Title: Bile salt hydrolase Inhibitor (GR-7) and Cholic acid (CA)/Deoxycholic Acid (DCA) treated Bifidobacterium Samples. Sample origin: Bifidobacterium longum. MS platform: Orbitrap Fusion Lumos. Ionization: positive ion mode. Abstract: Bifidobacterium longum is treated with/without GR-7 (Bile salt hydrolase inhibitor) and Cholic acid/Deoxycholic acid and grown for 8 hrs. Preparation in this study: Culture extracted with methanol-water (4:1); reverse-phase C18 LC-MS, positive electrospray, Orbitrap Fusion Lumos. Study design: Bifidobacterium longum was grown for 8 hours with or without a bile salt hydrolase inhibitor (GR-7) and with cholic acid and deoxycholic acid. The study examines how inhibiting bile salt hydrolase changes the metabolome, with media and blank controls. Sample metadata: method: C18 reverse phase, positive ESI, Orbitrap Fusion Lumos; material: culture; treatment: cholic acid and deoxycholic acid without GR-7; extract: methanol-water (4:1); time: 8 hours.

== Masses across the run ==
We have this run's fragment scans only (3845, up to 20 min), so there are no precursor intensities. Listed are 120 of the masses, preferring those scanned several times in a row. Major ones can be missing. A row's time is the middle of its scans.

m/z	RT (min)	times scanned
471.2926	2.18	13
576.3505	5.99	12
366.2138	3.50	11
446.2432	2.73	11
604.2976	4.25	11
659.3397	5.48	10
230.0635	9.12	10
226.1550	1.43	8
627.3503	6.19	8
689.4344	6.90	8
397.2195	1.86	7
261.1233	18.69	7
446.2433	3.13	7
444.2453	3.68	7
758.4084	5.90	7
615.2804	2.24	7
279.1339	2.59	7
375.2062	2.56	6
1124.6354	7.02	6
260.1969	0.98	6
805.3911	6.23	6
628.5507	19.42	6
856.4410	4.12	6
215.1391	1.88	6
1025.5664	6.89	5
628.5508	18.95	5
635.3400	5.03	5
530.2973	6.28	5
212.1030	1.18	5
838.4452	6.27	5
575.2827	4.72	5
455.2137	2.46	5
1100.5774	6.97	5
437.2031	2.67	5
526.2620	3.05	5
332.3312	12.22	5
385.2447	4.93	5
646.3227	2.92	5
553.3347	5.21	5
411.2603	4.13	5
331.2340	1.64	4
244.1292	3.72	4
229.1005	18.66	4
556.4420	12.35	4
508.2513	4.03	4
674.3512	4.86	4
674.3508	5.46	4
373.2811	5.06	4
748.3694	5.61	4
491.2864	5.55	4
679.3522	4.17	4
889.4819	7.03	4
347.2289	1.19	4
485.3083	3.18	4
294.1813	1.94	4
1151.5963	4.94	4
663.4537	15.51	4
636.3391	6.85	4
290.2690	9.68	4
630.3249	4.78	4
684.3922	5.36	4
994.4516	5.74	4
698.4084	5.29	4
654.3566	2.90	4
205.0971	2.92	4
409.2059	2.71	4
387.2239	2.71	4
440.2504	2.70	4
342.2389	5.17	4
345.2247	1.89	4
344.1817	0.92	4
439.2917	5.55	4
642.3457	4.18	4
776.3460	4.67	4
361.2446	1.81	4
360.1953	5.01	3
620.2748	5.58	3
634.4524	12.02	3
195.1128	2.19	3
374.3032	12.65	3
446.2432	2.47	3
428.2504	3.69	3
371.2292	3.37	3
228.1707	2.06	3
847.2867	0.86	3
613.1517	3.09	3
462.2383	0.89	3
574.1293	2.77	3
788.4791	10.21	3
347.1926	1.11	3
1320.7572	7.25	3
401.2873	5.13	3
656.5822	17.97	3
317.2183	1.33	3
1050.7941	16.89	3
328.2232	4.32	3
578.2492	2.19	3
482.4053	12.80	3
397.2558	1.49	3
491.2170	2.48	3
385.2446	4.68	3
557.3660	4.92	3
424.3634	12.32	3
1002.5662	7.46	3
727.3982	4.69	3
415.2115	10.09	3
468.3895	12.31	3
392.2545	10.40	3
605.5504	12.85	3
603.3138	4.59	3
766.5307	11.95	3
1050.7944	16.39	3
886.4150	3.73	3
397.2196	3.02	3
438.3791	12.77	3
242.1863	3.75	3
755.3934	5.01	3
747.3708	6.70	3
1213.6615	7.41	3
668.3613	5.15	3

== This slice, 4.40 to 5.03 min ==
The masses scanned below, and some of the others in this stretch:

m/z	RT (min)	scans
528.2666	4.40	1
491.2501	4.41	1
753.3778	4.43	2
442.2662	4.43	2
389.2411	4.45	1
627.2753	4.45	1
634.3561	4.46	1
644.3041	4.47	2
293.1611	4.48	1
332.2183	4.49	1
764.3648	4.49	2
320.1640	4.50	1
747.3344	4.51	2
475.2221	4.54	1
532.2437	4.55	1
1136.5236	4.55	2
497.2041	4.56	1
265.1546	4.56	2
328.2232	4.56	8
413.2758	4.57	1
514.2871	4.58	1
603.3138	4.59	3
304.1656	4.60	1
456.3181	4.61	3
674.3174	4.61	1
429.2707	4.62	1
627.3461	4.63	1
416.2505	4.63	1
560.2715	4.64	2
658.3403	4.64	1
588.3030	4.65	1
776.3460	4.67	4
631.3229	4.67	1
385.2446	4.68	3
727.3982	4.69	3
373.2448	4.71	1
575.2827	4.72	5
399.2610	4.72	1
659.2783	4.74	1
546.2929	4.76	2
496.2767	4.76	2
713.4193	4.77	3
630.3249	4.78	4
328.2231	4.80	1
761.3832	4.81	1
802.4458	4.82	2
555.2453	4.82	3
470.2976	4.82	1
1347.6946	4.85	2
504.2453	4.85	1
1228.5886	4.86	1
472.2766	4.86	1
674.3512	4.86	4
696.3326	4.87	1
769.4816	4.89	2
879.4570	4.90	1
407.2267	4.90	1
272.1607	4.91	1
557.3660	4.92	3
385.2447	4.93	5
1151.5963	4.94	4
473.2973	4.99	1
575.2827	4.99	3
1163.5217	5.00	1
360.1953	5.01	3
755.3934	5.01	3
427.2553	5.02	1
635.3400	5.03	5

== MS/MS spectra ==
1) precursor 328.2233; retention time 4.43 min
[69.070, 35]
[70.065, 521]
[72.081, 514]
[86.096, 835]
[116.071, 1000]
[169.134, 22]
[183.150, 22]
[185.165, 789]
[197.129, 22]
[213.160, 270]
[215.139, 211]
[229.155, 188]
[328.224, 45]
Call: Likely formula C16H29N3O4 ([M+H]+, ion C16H30N3O4+). Likely class: Carboxylic acids and derivatives.
Peaks: 70.065: C4H8N+; 72.081: C4H10N+; 86.096: C5H12N+; 116.071: C5H10NO2+; 185.165: C10H21N2O+ loss of C6H9NO3; 213.160: C11H21N2O2+ loss of C5H9NO2; 215.139: C10H19N2O3+ loss of C6H11NO; 229.155: C11H21N2O3+ loss of C5H9NO; 328.224: precursor
Possible structures for C16H29N3O4 [M+H]+ (probability): Ile-Val-Pro, CCC(C)C(N)C(=O)NC(C(=O)N1CCCC1C(=O)O)C(C)C 0.14; Leu-Val-Pro, CC(C)CC(N)C(=O)NC(C(=O)N1CCCC1C(=O)O)C(C)C 0.06; Val-Ile-Pro, CCC(C)C(NC(=O)C(N)C(C)C)C(=O)N1CCCC1C(=O)O 0.06; not listed 0.74

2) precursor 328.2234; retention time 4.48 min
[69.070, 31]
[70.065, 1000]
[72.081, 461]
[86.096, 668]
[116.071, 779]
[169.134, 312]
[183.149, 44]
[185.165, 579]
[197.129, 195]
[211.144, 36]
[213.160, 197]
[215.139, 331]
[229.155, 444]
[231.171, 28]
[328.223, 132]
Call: Likely formula C16H29N3O4 ([M+H]+, ion C16H30N3O4+). Likely class: Carboxylic acids and derivatives.
Peaks: 70.065: C4H8N+; 72.081: C4H10N+; 86.096: C5H12N+; 116.071: C5H10NO2+; 169.134: C9H17N2O+ loss of C7H13NO3; 183.149: C10H19N2O+ loss of C6H11NO3; 185.165: C10H21N2O+ loss of C6H9NO3; 197.129: C10H17N2O2+ loss of C6H13NO2; 213.160: C11H21N2O2+ loss of C5H9NO2; 215.139: C10H19N2O3+ loss of C6H11NO; 229.155: C11H21N2O3+ loss of C5H9NO; 328.223: precursor
Possible structures for C16H29N3O4 [M+H]+ (probability): Ile-Val-Pro, CCC(C)C(N)C(=O)NC(C(=O)N1CCCC1C(=O)O)C(C)C 0.14; Leu-Val-Pro, CC(C)CC(N)C(=O)NC(C(=O)N1CCCC1C(=O)O)C(C)C 0.06; Val-Ile-Pro, CCC(C)C(NC(=O)C(N)C(C)C)C(=O)N1CCCC1C(=O)O 0.06; not listed 0.74

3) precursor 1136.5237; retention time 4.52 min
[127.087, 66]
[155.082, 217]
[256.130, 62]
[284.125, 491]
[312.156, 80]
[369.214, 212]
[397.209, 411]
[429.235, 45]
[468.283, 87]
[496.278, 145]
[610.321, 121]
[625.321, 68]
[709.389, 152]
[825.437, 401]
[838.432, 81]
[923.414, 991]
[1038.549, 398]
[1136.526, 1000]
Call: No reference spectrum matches. No formula scored well. Low-mass fragments fit 155.082 C7H11N2O2+, 127.087 C6H11N2O+.

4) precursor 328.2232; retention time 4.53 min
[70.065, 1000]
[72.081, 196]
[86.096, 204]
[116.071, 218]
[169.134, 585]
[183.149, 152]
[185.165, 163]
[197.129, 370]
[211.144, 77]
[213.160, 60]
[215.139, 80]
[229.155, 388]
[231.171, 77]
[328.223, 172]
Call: [M+H]+ of C16H29N3O4; a weak lead is Diprotin B, CC(C)CC(NC(=O)C1CCCN1C(=O)C(N)C(C)C)C(=O)O or something close to it.
Peaks: 70.065: C4H8N+; 72.081: C4H10N+; 86.096: C5H12N+; 116.071: C5H10NO2+; 169.134: C9H17N2O+ loss of C7H13NO3; 183.149: C10H19N2O+ loss of C6H11NO3; 185.165: C10H21N2O+ loss of C6H9NO3; 197.129: C10H17N2O2+ loss of C6H13NO2; 211.144: C11H19N2O2+ loss of C5H11NO2; 213.160: C11H21N2O2+ loss of C5H9NO2; 215.139: C10H19N2O3+ loss of C6H11NO; 229.155: C11H21N2O3+ loss of C5H9NO; 231.171: C11H23N2O3+ loss of C5H7NO; 328.223: precursor
Possible structures for C16H29N3O4 [M+H]+ (probability): Diprotin B, CC(C)CC(NC(=O)C1CCCN1C(=O)C(N)C(C)C)C(=O)O 0.30; CCC(C)C(NC(=O)C1CCCN1C(=O)C(N)C(C)C)C(=O)O 0.11; not listed 0.59

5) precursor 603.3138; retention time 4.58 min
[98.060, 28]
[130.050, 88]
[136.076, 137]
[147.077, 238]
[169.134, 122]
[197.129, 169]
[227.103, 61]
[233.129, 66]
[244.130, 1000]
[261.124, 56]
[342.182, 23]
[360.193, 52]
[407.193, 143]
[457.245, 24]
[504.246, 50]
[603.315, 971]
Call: Likely CC(C)C(N)C(=O)N1CCCC1C(=O)NC(Cc1ccc(O)cc1)C(=O)N1CCCC1C(=O)NC(CCC(N)=O)C(=O)O or a close isomer (C29H42N6O8, [M+H]+).
Peaks: 130.050: C5H8NO3+; 136.076: C8H10NO+; 147.077: C5H11N2O3+; 169.134: C9H17N2O+; 197.129: C10H17N2O2+; 233.129: C13H17N2O2+; 244.130: C10H18N3O4+; 261.124: C14H17N2O3+; 603.315: precursor

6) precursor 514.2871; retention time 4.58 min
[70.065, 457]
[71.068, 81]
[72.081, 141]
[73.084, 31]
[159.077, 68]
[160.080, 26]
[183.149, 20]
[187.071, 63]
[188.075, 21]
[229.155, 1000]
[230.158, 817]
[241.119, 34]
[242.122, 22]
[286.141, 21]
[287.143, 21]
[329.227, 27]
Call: The ion is C23H40N5O8+.
Peaks: 70.065: C4H8N+; 72.081: C4H10N+; 159.077: C6H11N2O3+; 187.071: C7H11N2O4+; 229.155: C11H21N2O3+

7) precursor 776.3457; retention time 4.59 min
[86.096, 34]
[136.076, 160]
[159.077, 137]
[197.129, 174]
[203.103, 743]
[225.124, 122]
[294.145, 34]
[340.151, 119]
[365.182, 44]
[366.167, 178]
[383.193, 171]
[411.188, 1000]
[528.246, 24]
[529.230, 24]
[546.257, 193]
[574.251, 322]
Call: Likely formula C35H49N7O13 ([M+H]+, ion C35H50N7O13+). Likely class: Polypeptides.
Peaks: 136.076: C8H10NO+; 159.077: C6H11N2O3+; 197.129: C10H17N2O2+; 225.124: C11H17N2O3+; 365.182: C17H25N4O5+; 383.193: C17H27N4O6+; 411.188: C18H27N4O7+; 574.251: C27H36N5O9+
Possible structures for C35H49N7O13 [M+H]+ (probability): CC(C)CC(NC(=O)C1CCC(=O)N1)C(=O)NC(CC(=O)O)C(=O)NC(C)C(=O)NC(Cc1ccc(O)cc1)C(=O)N1CCCC1C(=O)NC(CO)C(=O)O (in silico) 0.10; not listed 0.90

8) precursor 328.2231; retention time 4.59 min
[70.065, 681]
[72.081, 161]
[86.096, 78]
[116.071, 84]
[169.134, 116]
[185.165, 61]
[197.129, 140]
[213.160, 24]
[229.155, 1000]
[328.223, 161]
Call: [M+H]+ of C16H29N3O4; a weak lead is Diprotin B, CC(C)CC(NC(=O)C1CCCN1C(=O)C(N)C(C)C)C(=O)O or something close to it.
Peaks: 70.065: C4H8N+; 72.081: C4H10N+; 86.096: C5H12N+; 116.071: C5H10NO2+; 169.134: C9H17N2O+ loss of C7H13NO3; 185.165: C10H21N2O+ loss of C6H9NO3; 197.129: C10H17N2O2+ loss of C6H13NO2; 229.155: C11H21N2O3+ loss of C5H9NO; 328.223: precursor
Possible structures for C16H29N3O4 [M+H]+ (probability): Diprotin B, CC(C)CC(NC(=O)C1CCCN1C(=O)C(N)C(C)C)C(=O)O 0.30; CCC(C)C(NC(=O)C1CCCN1C(=O)C(N)C(C)C)C(=O)O 0.11; not listed 0.59

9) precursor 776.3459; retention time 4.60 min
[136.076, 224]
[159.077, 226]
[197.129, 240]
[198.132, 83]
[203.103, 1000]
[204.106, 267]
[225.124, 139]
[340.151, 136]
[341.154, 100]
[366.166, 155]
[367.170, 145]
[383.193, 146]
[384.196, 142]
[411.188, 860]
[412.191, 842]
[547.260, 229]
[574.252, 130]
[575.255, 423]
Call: Likely formula C35H49N7O13 ([M+H]+, ion C35H50N7O13+).
Peaks: 136.076: C8H10NO+; 159.077: C6H11N2O3+; 197.129: C10H17N2O2+; 225.124: C11H17N2O3+; 341.154: C24H21O2+; 367.170: C26H23O2+; 384.196: C26H26NO2+; 547.260: C23H39N4O11+; 575.255: C24H39N4O12+

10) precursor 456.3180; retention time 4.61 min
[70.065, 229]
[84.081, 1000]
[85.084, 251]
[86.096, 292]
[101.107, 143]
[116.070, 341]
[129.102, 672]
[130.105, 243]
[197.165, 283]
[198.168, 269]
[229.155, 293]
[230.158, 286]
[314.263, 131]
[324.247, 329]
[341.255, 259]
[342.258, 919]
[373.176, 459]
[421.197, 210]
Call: Likely formula C22H41N5O5 ([M+H]+, ion C22H42N5O5+).
Peaks: 70.065: C4H8N+; 84.081: C5H10N+; 86.096: C5H12N+; 101.107: C5H13N2+; 116.070: C5H10NO2+; 129.102: C6H13N2O+; 197.165: C11H21N2O+; 229.155: C11H21N2O3+; 341.255: C17H33N4O3+ loss of C5H9NO2

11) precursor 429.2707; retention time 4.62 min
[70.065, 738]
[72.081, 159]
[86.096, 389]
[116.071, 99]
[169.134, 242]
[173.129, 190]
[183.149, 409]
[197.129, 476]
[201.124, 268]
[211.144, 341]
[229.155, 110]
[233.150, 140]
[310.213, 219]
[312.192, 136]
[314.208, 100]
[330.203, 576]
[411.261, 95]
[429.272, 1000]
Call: The ion is C20H37N4O6+. Likely class: Polypeptides.
Peaks: 70.065: C4H8N+; 72.081: C4H10N+; 86.096: C5H12N+; 116.071: C5H10NO2+; 169.134: C9H17N2O+; 173.129: C8H17N2O2+; 183.149: C10H19N2O+; 197.129: C10H17N2O2+; 201.124: C9H17N2O3+; 211.144: C11H19N2O2+; 229.155: C11H21N2O3+; 233.150: C10H21N2O4+ loss of C10H16N2O2; 310.213: C16H28N3O3+ loss of C4H9NO3; 312.192: C15H26N3O4+ loss of C5H11NO2; 314.208: C15H28N3O4+ loss of C5H9NO2; 411.261: C20H35N4O5+ loss of H2O; 429.272: precursor

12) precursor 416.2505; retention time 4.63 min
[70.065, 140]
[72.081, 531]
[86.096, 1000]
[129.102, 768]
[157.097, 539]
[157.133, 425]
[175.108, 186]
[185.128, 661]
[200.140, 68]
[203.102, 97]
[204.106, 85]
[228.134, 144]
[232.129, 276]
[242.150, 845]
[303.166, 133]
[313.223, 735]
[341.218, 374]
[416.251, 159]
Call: Likely formula C18H33N5O6 ([M+H]+, ion C18H34N5O6+).
Peaks: 70.065: C4H8N+; 72.081: C4H10N+; 86.096: C5H12N+; 129.102: C6H13N2O+; 157.097: C7H13N2O2+; 157.133: C8H17N2O+; 175.108: C7H15N2O3+; 185.128: C9H17N2O2+; 200.140: C9H18N3O2+; 203.102: C8H15N2O4+; 228.134: C10H18N3O3+ loss of C8H16N2O3; 232.129: C9H18N3O4+ loss of C9H16N2O2; 242.150: C11H20N3O3+ loss of C7H14N2O3; 303.166: C12H23N4O5+ loss of C6H11NO; 313.223: C15H29N4O3+ loss of C3H5NO3; 341.218: C16H29N4O4+ loss of C2H5NO2; 416.251: precursor
Possible structures for C18H33N5O6 [M+H]+ (probability): CCC(C)C(N)C(=O)NC(C)C(=O)NCC(=O)NC(C(=O)NCC(=O)O)C(C)C (in silico) 0.09; CC(C)CC(N)C(=O)NC(C)C(=O)NCC(=O)NC(C(=O)NCC(=O)O)C(C)C (in silico) 0.03; not listed 0.88

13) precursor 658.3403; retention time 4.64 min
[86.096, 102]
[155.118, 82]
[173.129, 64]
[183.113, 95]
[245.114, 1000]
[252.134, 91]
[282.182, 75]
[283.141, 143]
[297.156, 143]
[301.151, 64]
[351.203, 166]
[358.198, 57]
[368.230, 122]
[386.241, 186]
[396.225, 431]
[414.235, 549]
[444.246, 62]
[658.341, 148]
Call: Likely formula C28H47N7O11 ([M+H]+, ion C28H48N7O11+).
Peaks: 86.096: C5H12N+; 155.118: C8H15N2O+; 173.129: C8H17N2O2+; 183.113: C9H15N2O2+; 252.134: C12H18N3O3+; 282.182: C14H24N3O3+; 283.141: C12H19N4O4+; 297.156: C13H21N4O4+; 301.151: C12H21N4O5+; 351.203: C17H27N4O4+; 658.341: precursor

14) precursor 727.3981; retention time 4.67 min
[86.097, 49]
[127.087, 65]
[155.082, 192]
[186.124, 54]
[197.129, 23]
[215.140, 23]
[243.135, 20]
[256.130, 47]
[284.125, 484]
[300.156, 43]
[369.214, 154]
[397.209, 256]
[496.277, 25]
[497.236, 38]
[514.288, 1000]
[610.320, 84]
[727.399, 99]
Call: Likely formula C32H54N8O11 ([M+H]+, ion C32H55N8O11+). Likely class: Carboxylic acids and derivatives.
Peaks: 86.097: C5H12N+; 127.087: C6H11N2O+; 155.082: C7H11N2O2+; 186.124: C8H16N3O2+; 727.399: precursor
Possible structures for C32H54N8O11 [M+H]+ (probability): CCC(C)C(NC(=O)C(CCC(=O)O)NC(=O)CNC(=O)C1CCCN1C(=O)C(NC(=O)C(N)CC(N)=O)C(C)C)C(=O)NC(C(=O)O)C(C)C (in silico) 0.08; CC(C)CC(NC(=O)C(CCC(=O)O)NC(=O)CNC(=O)C1CCCN1C(=O)C(NC(=O)C(N)CC(N)=O)C(C)C)C(=O)NC(C(=O)O)C(C)C (in silico) 0.03; not listed 0.89

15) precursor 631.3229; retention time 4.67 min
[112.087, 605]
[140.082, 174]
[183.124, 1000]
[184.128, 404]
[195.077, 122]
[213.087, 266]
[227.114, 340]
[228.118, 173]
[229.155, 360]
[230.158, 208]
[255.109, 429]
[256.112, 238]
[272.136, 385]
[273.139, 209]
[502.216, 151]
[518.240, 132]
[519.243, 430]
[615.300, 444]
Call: Likely formula C26H46N8O8S ([M+H]+, ion C26H47N8O8S+). This scan alone may not settle the call.
Peaks: 112.087: C5H10N3+; 140.082: C6H10N3O+; 183.124: C8H15N4O+; 227.114: C9H15N4O3+; 229.155: C11H21N2O3+; 256.112: C19H14N+; 272.136: C10H18N5O4+
Possible structures for C26H46N8O8S [M+H]+ (probability): CCC(C)C(NC(=O)C1CCCN1C(=O)C(CCSC)NC(=O)C(CC(=O)O)NC(=O)C(N)CCCNC(=N)N)C(=O)O (in silico) 0.10; not listed 0.90

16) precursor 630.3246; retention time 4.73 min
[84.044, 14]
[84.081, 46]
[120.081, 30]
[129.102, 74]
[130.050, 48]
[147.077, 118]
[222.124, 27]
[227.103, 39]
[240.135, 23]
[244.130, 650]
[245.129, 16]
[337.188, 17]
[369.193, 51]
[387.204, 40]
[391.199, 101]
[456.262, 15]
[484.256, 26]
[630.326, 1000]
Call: Likely formula C30H43N7O8 ([M+H]+, ion C30H44N7O8+). Likely class: Polypeptides.
Peaks: 84.081: C5H10N+; 120.081: C8H10N+; 129.102: C6H13N2O+; 130.050: C5H8NO3+; 147.077: C5H11N2O3+; 222.124: C11H16N3O2+; 391.199: C21H29NO6+•; 630.326: precursor
Possible structures for C30H43N7O8 [M+H]+ (probability): NCCCCC(NC(=O)C1CCC(=O)N1)C(=O)NC(Cc1ccccc1)C(=O)N1CCCC1C(=O)NC(CCC(N)=O)C(=O)O (in silico) 0.23; not listed 0.77

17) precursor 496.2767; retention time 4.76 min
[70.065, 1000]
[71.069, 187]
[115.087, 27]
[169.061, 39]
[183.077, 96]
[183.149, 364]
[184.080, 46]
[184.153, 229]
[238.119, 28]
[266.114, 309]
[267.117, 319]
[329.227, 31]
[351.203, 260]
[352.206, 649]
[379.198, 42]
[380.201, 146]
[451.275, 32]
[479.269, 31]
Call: Likely formula C23H37N5O7 ([M+H]+, ion C23H38N5O7+). Likely class: Polypeptides.
Peaks: 70.065: C4H8N+; 183.077: C8H11N2O3+; 183.149: C10H19N2O+; 266.114: C12H16N3O4+; 351.203: C17H27N4O4+ loss of C6H11NO3; 379.198: C18H27N4O5+ loss of C5H11NO2

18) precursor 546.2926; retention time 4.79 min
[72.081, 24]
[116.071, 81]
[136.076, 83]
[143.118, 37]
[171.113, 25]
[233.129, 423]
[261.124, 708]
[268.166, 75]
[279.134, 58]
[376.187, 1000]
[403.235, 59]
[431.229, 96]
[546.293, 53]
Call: Likely formula C27H39N5O7 ([M+H]+, ion C27H40N5O7+). Likely class: Polypeptides.
Peaks: 116.071: C5H10NO2+; 136.076: C8H10NO+; 233.129: C13H17N2O2+; 261.124: C14H17N2O3+; 268.166: C13H22N3O3+; 279.134: C14H19N2O4+; 376.187: C19H26N3O5+ loss of C8H14N2O2; 431.229: C22H31N4O5+ loss of C5H9NO2; 546.293: precursor
Possible structures for C27H39N5O7 [M+H]+ (probability): CC(N)C(=O)NC(C(=O)N1CCCC1C(=O)NC(Cc1ccc(O)cc1)C(=O)N1CCCC1C(=O)O)C(C)C 0.09; CCC(C)C(NC(=O)CN)C(=O)N1CCCC1C(=O)NC(Cc1ccc(O)cc1)C(=O)N1CCCC1C(=O)O (in silico) 0.03; not listed 0.88

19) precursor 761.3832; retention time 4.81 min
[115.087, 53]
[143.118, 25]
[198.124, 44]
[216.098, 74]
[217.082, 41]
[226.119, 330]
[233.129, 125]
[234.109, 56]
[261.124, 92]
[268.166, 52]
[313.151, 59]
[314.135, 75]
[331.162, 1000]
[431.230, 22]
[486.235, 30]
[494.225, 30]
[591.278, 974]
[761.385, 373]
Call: Likely formula C35H52N8O11 ([M+H]+, ion C35H53N8O11+).
Peaks: 115.087: C5H11N2O+; 198.124: C9H16N3O2+; 226.119: C10H16N3O3+; 233.129: C13H17N2O2+; 261.124: C14H17N2O3+; 268.166: C13H22N3O3+; 761.385: precursor

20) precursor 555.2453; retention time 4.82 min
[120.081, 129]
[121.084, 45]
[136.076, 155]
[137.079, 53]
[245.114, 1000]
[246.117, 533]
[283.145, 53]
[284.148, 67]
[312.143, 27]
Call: The ion is C28H35N4O8+.
Peaks: 120.081: C8H10N+; 136.076: C8H10NO+; 245.114: C10H17N2O5+; 283.145: C17H19N2O2+

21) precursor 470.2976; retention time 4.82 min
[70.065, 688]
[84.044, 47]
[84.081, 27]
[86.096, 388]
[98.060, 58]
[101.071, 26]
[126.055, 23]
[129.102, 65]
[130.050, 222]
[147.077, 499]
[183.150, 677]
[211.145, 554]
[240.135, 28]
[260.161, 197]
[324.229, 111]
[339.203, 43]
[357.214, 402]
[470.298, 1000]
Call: Likely formula C22H39N5O6 ([M+H]+, ion C22H40N5O6+). Likely class: Polypeptides.
Peaks: 70.065: C4H8N+; 84.044: C4H6NO+; 86.096: C5H12N+; 98.060: C5H8NO+; 129.102: C6H13N2O+; 130.050: C5H8NO3+; 147.077: C5H11N2O3+; 183.150: C10H19N2O+; 211.145: C11H19N2O2+; 240.135: C11H18N3O3+; 260.161: C11H22N3O4+; 324.229: C17H30N3O3+ loss of C5H10N2O3; 339.203: C16H27N4O4+ loss of C6H13NO2; 470.298: precursor

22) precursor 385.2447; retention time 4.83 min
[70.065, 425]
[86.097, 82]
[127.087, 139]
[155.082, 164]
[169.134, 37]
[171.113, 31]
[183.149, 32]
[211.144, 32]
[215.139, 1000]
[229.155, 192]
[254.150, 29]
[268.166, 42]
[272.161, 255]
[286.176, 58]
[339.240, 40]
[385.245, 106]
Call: The ion is C18H33N4O5+.
Peaks: 70.065: C4H8N+; 86.097: C5H12N+; 127.087: C6H11N2O+; 155.082: C7H11N2O2+; 215.139: C10H19N2O3+ loss of C8H14N2O2; 229.155: C11H21N2O3+ loss of C7H12N2O2; 268.166: C13H22N3O3+ loss of C5H11NO2; 272.161: C12H22N3O4+ loss of C6H11NO; 286.176: C13H24N3O4+ loss of C5H9NO; 339.240: C17H31N4O3+ loss of CH2O2; 385.245: precursor

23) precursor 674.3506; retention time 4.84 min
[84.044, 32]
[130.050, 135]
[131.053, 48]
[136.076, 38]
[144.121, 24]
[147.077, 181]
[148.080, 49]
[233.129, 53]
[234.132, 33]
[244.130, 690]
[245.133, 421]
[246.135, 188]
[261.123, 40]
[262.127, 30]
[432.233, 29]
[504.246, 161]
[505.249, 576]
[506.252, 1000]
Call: Likely formula C32H47N7O9 ([M+H]+, ion C32H48N7O9+).
Peaks: 130.050: C5H8NO3+; 147.077: C5H11N2O3+; 233.129: C13H17N2O2+; 245.133: C19H17+; 261.123: C14H17N2O3+; 505.249: C19H35N7O9+•
Possible structures for C32H47N7O9 [M+H]+ (probability): CC(N)C(=O)NC(C(=O)N1CCCC1C(=O)NC(Cc1ccc(O)cc1)C(=O)N1CCCC1C(=O)NC(CCC(N)=O)C(=O)O)C(C)C 0.35; not listed 0.65

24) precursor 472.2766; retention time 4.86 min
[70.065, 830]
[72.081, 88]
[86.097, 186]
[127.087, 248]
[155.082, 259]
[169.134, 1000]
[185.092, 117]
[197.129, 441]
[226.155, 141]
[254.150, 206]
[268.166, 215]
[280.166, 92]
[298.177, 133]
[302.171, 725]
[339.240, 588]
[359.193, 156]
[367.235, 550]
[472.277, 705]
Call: Likely formula C21H37N5O7 ([M+H]+, ion C21H38N5O7+). Likely class: Polypeptides.
Peaks: 70.065: C4H8N+; 72.081: C4H10N+; 86.097: C5H12N+; 127.087: C6H11N2O+; 155.082: C7H11N2O2+; 169.134: C9H17N2O+; 185.092: C8H13N2O3+; 197.129: C10H17N2O2+; 226.155: C11H20N3O2+; 254.150: C12H20N3O3+; 268.166: C13H22N3O3+; 280.166: C14H22N3O3+ loss of C7H16N2O4; 298.177: C14H24N3O4+ loss of C7H14N2O3; 302.171: C13H24N3O5+ loss of C8H14N2O2; 339.240: C17H31N4O3+ loss of C4H7NO4; 359.193: C15H27N4O6+ loss of C6H11NO; 367.235: C18H31N4O4+ loss of C3H7NO3; 472.277: precursor
Possible structures for C21H37N5O7 [M+H]+ (probability): CC(C)CC(N)C(=O)NCC(=O)N1CCCC1C(=O)NC(C(=O)NC(CO)C(=O)O)C(C)C (in silico) 0.05; CCC(C)C(N)C(=O)NCC(=O)N1CCCC1C(=O)NC(C(=O)NC(CO)C(=O)O)C(C)C (in silico) 0.05; not listed 0.90

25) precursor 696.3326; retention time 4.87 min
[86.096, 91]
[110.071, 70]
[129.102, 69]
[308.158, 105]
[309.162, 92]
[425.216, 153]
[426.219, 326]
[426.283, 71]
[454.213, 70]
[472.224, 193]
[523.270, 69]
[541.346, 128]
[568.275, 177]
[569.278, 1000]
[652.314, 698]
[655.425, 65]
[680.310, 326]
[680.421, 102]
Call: Appears at about the same time as scan 23, and together they fit one molecule, C32H47N7O9, as [M+H]+ there and [M+Na]+ here. [M+Na]+ of C32H47N7O9; a weak lead is CC(N)C(=O)NC(C(=O)N1CCCC1C(=O)NC(Cc1ccc(O)cc1)C(=O)N1CCCC1C(=O)NC(CCC(N)=O)C(=O)O)C(C)C or something close to it. This scan alone may not settle the call.
Peaks: 86.096: C5H12N+; 110.071: C5H8N3+; 129.102: C6H13N2O+; 308.158: C13H23N3NaO4+; 569.278: C22H40N7NaO9+•
Possible structures for C32H47N7O9 [M+Na]+ (probability): CC(N)C(=O)NC(C(=O)N1CCCC1C(=O)NC(Cc1ccc(O)cc1)C(=O)N1CCCC1C(=O)NC(CCC(N)=O)C(=O)O)C(C)C 0.38; CC(=O)NCCCCC(N)C(=O)N1CCCC1C(=O)NC(Cc1ccc(O)cc1)C(=O)N1CCCC1C(=O)NC(CCC(N)=O)C(=O)O (in silico) 0.04; not listed 0.58

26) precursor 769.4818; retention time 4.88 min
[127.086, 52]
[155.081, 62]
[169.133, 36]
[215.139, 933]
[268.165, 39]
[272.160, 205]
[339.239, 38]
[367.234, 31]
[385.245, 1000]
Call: The ion is C36H65N8O10+. Likely class: Polypeptides.
Peaks: 127.086: C6H11N2O+; 155.081: C7H11N2O2+; 215.139: C10H19N2O3+; 272.160: C12H22N3O4+

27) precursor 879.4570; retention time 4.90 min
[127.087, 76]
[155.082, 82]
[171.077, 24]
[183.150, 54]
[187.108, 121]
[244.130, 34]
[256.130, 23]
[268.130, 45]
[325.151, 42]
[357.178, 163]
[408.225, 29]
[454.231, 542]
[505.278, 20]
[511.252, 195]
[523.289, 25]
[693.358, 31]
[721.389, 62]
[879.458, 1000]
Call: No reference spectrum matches. No formula scored well. Low-mass fragments fit 155.082 C7H11N2O2+, 127.087 C6H11N2O+.

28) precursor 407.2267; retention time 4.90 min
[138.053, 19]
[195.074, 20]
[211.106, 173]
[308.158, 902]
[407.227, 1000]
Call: Likely formula C18H32N4O5 ([M+Na]+, ion C18H32N4NaO5+). Likely class: Polypeptides.
Peaks: 211.106: C8H16N2NaO3+ loss of C10H16N2O2; 308.158: C13H23N3NaO4+ loss of C5H9NO; 407.227: precursor
Possible structures for C18H32N4O5 [M+Na]+ (probability): CCC(C)C(N)C(=O)NCC(=O)N1CCCC1C(=O)NC(C(=O)O)C(C)C (in silico) 0.12; CC(C)CC(N)C(=O)NCC(=O)N1CCCC1C(=O)NC(C(=O)O)C(C)C (in silico) 0.12; not listed 0.76

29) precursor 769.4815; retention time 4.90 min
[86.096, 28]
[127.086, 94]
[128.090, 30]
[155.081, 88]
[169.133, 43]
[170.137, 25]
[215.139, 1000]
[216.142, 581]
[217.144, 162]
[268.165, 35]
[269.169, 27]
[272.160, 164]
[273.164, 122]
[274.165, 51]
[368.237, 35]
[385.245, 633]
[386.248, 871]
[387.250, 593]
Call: Comes out with scan 28, and together they fit one molecule, C18H32N4O5, as [M+Na]+ there and [2M+H]+ here. That would make the ion C36H65N8O10+.
Peaks: 127.086: C6H11N2O+; 155.081: C7H11N2O2+; 169.133: C9H17N2O+; 215.139: C10H19N2O3+; 272.160: C12H22N3O4+; 386.248: C27H32NO+; 387.250: C20H31N6O2+

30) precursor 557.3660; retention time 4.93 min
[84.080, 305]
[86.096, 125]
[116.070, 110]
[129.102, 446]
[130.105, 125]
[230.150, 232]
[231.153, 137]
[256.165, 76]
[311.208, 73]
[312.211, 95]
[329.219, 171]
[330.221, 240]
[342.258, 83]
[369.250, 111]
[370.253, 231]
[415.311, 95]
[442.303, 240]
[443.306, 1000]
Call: The ion is C26H49N6O7+.
Peaks: 84.080: C5H10N+; 86.096: C5H12N+; 116.070: C5H10NO2+; 129.102: C6H13N2O+; 230.150: C10H20N3O3+; 256.165: C12H22N3O3+; 311.208: C15H27N4O3+; 329.219: C15H29N4O4+; 369.250: C18H33N4O4+ loss of C8H16N2O3; 442.303: C21H40N5O5+ loss of C5H9NO2

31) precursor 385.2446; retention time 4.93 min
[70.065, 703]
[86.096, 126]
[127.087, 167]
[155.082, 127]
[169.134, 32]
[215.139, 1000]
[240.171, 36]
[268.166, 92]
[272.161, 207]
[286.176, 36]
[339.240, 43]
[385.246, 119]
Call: Elutes with scan 28, and together they fit one molecule, C18H32N4O5, as [M+Na]+ there and [M+H]+ here. So this ion is probably C18H33N4O5+.
Peaks: 70.065: C4H8N+; 86.096: C5H12N+; 127.087: C6H11N2O+; 155.082: C7H11N2O2+; 215.139: C10H19N2O3+ loss of C8H14N2O2; 268.166: C13H22N3O3+ loss of C5H11NO2; 272.161: C12H22N3O4+ loss of C6H11NO; 339.240: C17H31N4O3+ loss of CH2O2; 385.246: precursor

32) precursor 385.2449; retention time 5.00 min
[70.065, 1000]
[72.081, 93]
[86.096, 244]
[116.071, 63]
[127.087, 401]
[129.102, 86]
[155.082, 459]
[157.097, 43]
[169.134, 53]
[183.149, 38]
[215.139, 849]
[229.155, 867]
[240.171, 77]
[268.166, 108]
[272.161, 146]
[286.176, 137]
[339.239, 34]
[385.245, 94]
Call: Appears at about the same time as scan 28, and together they fit one molecule, C18H32N4O5, as [M+Na]+ there and [M+H]+ here. So this ion is probably C18H33N4O5+.
Peaks: 70.065: C4H8N+; 72.081: C4H10N+; 86.096: C5H12N+; 116.071: C5H10NO2+; 127.087: C6H11N2O+; 129.102: C6H13N2O+; 155.082: C7H11N2O2+; 157.097: C7H13N2O2+; 169.134: C9H17N2O+; 215.139: C10H19N2O3+ loss of C8H14N2O2; 229.155: C11H21N2O3+ loss of C7H12N2O2; 240.171: C12H22N3O2+ loss of C6H11NO3; 268.166: C13H22N3O3+ loss of C5H11NO2; 272.161: C12H22N3O4+ loss of C6H11NO; 286.176: C13H24N3O4+ loss of C5H9NO; 385.245: precursor
Possible structures for C18H32N4O5 [M+H]+ (probability): CC(C)CC(NC(=O)C1CCCN1C(=O)CNC(=O)C(N)C(C)C)C(=O)O (in silico) 0.04; CCC(C)C(NC(=O)C1CCCN1C(=O)CNC(=O)C(N)C(C)C)C(=O)O (in silico) 0.04; CCC(C)C(NC(=O)C1CCCN1C(=O)C(NC(=O)CN)C(C)C)C(=O)O (in silico) 0.03; not listed 0.89

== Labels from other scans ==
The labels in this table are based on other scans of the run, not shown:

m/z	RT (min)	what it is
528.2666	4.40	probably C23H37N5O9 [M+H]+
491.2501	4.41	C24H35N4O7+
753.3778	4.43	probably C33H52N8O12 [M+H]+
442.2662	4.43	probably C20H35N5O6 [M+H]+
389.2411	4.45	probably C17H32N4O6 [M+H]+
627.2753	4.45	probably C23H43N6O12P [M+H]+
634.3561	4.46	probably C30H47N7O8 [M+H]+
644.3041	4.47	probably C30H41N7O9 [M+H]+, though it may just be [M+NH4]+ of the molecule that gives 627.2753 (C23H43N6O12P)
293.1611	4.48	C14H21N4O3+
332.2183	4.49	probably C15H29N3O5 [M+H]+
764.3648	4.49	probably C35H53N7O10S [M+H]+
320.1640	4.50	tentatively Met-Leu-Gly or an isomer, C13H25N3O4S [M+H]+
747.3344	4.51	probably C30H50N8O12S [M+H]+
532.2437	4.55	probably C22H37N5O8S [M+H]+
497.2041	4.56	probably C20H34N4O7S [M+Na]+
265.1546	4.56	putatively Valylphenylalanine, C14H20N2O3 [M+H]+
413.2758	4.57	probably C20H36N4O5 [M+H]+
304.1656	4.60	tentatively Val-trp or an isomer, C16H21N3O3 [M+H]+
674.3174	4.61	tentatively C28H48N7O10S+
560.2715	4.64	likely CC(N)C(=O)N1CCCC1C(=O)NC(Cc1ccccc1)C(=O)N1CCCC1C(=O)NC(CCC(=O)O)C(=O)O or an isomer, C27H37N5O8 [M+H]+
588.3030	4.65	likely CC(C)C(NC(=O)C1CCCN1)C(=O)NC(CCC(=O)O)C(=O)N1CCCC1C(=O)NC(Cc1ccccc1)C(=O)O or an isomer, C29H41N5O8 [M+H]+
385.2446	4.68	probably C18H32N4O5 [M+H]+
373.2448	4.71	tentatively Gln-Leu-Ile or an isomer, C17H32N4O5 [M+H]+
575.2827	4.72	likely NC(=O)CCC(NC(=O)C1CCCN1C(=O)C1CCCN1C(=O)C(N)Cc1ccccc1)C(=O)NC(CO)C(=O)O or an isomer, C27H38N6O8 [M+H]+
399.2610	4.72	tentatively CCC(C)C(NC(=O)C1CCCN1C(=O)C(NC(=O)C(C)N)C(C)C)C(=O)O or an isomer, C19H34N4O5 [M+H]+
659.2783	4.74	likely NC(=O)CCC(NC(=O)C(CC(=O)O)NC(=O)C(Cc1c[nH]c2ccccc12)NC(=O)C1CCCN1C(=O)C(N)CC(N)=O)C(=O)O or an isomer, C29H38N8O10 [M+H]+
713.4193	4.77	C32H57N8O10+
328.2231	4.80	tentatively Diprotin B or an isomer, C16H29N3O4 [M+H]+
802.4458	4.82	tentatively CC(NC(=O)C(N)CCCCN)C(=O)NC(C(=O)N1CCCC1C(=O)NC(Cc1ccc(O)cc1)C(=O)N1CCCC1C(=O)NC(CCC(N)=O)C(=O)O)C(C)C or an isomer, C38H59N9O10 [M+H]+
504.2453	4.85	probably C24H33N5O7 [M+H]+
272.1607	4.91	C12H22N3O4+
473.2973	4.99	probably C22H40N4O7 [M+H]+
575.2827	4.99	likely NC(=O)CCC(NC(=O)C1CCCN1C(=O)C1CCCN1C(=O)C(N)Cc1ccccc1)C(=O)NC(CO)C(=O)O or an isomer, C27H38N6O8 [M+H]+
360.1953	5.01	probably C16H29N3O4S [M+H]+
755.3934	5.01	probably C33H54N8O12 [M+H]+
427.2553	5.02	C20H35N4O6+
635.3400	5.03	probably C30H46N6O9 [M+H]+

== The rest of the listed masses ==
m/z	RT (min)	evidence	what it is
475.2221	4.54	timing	probably [M+H]+ of the molecule that gives 497.2041 (C20H34N4O7S)
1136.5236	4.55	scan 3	no label
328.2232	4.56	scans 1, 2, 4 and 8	tentatively Diprotin B or an isomer, C16H29N3O4 [M+H]+
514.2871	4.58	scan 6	C23H40N5O8+
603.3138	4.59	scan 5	likely CC(C)C(N)C(=O)N1CCCC1C(=O)NC(Cc1ccc(O)cc1)C(=O)N1CCCC1C(=O)NC(CCC(N)=O)C(=O)O or an isomer, C29H42N6O8 [M+H]+
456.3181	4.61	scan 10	probably C22H41N5O5 [M+H]+
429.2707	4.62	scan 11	C20H37N4O6+
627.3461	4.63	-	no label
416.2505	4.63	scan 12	probably C18H33N5O6 [M+H]+
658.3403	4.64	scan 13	probably C28H47N7O11 [M+H]+
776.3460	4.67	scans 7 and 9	probably C35H49N7O13 [M+H]+
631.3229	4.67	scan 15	probably C26H46N8O8S [M+H]+
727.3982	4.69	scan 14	probably C32H54N8O11 [M+H]+
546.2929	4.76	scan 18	probably C27H39N5O7 [M+H]+
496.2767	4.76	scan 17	probably C23H37N5O7 [M+H]+
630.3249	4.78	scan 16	probably C30H43N7O8 [M+H]+
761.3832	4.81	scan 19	probably C35H52N8O11 [M+H]+
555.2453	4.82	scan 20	C28H35N4O8+
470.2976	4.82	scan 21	probably C22H39N5O6 [M+H]+
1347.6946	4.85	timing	probably [2M+H]+ of the molecule that gives 696.3326 (C32H47N7O9)
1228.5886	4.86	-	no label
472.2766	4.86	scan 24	probably C21H37N5O7 [M+H]+
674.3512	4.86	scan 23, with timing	probably [M+H]+ of the molecule that gives 696.3326 (C32H47N7O9)
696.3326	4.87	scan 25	tentatively CC(N)C(=O)NC(C(=O)N1CCCC1C(=O)NC(Cc1ccc(O)cc1)C(=O)N1CCCC1C(=O)NC(CCC(N)=O)C(=O)O)C(C)C or an isomer, C32H47N7O9 [M+Na]+
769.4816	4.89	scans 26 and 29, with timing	probably [2M+H]+ of the molecule that gives 385.2447 (C18H32N4O5)
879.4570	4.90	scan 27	no label
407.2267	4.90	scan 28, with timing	probably [M+Na]+ of the molecule that gives 385.2447 (C18H32N4O5)
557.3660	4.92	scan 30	C26H49N6O7+
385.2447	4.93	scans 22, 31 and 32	probably C18H32N4O5 [M+H]+
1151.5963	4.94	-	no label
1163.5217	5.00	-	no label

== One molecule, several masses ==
- At 4.56 min, 2 masses probably come from one molecule, C20H34N4O7S: 497.2041 [M+Na]+ and 475.2221 [M+H]+.
- At 4.87 min, 3 masses probably come from one molecule, tentatively CC(N)C(=O)NC(C(=O)N1CCCC1C(=O)NC(Cc1ccc(O)cc1)C(=O)N1CCCC1C(=O)NC(CCC(N)=O)C(=O)O)C(C)C or an isomer (C32H47N7O9): 696.3326 [M+Na]+, 674.3512 [M+H]+ and 1347.6946 [2M+H]+.
- At 4.93 min, 3 masses probably come from one molecule, C18H32N4O5: 385.2447 [M+H]+, 407.2267 [M+Na]+ and 769.4816 [2M+H]+.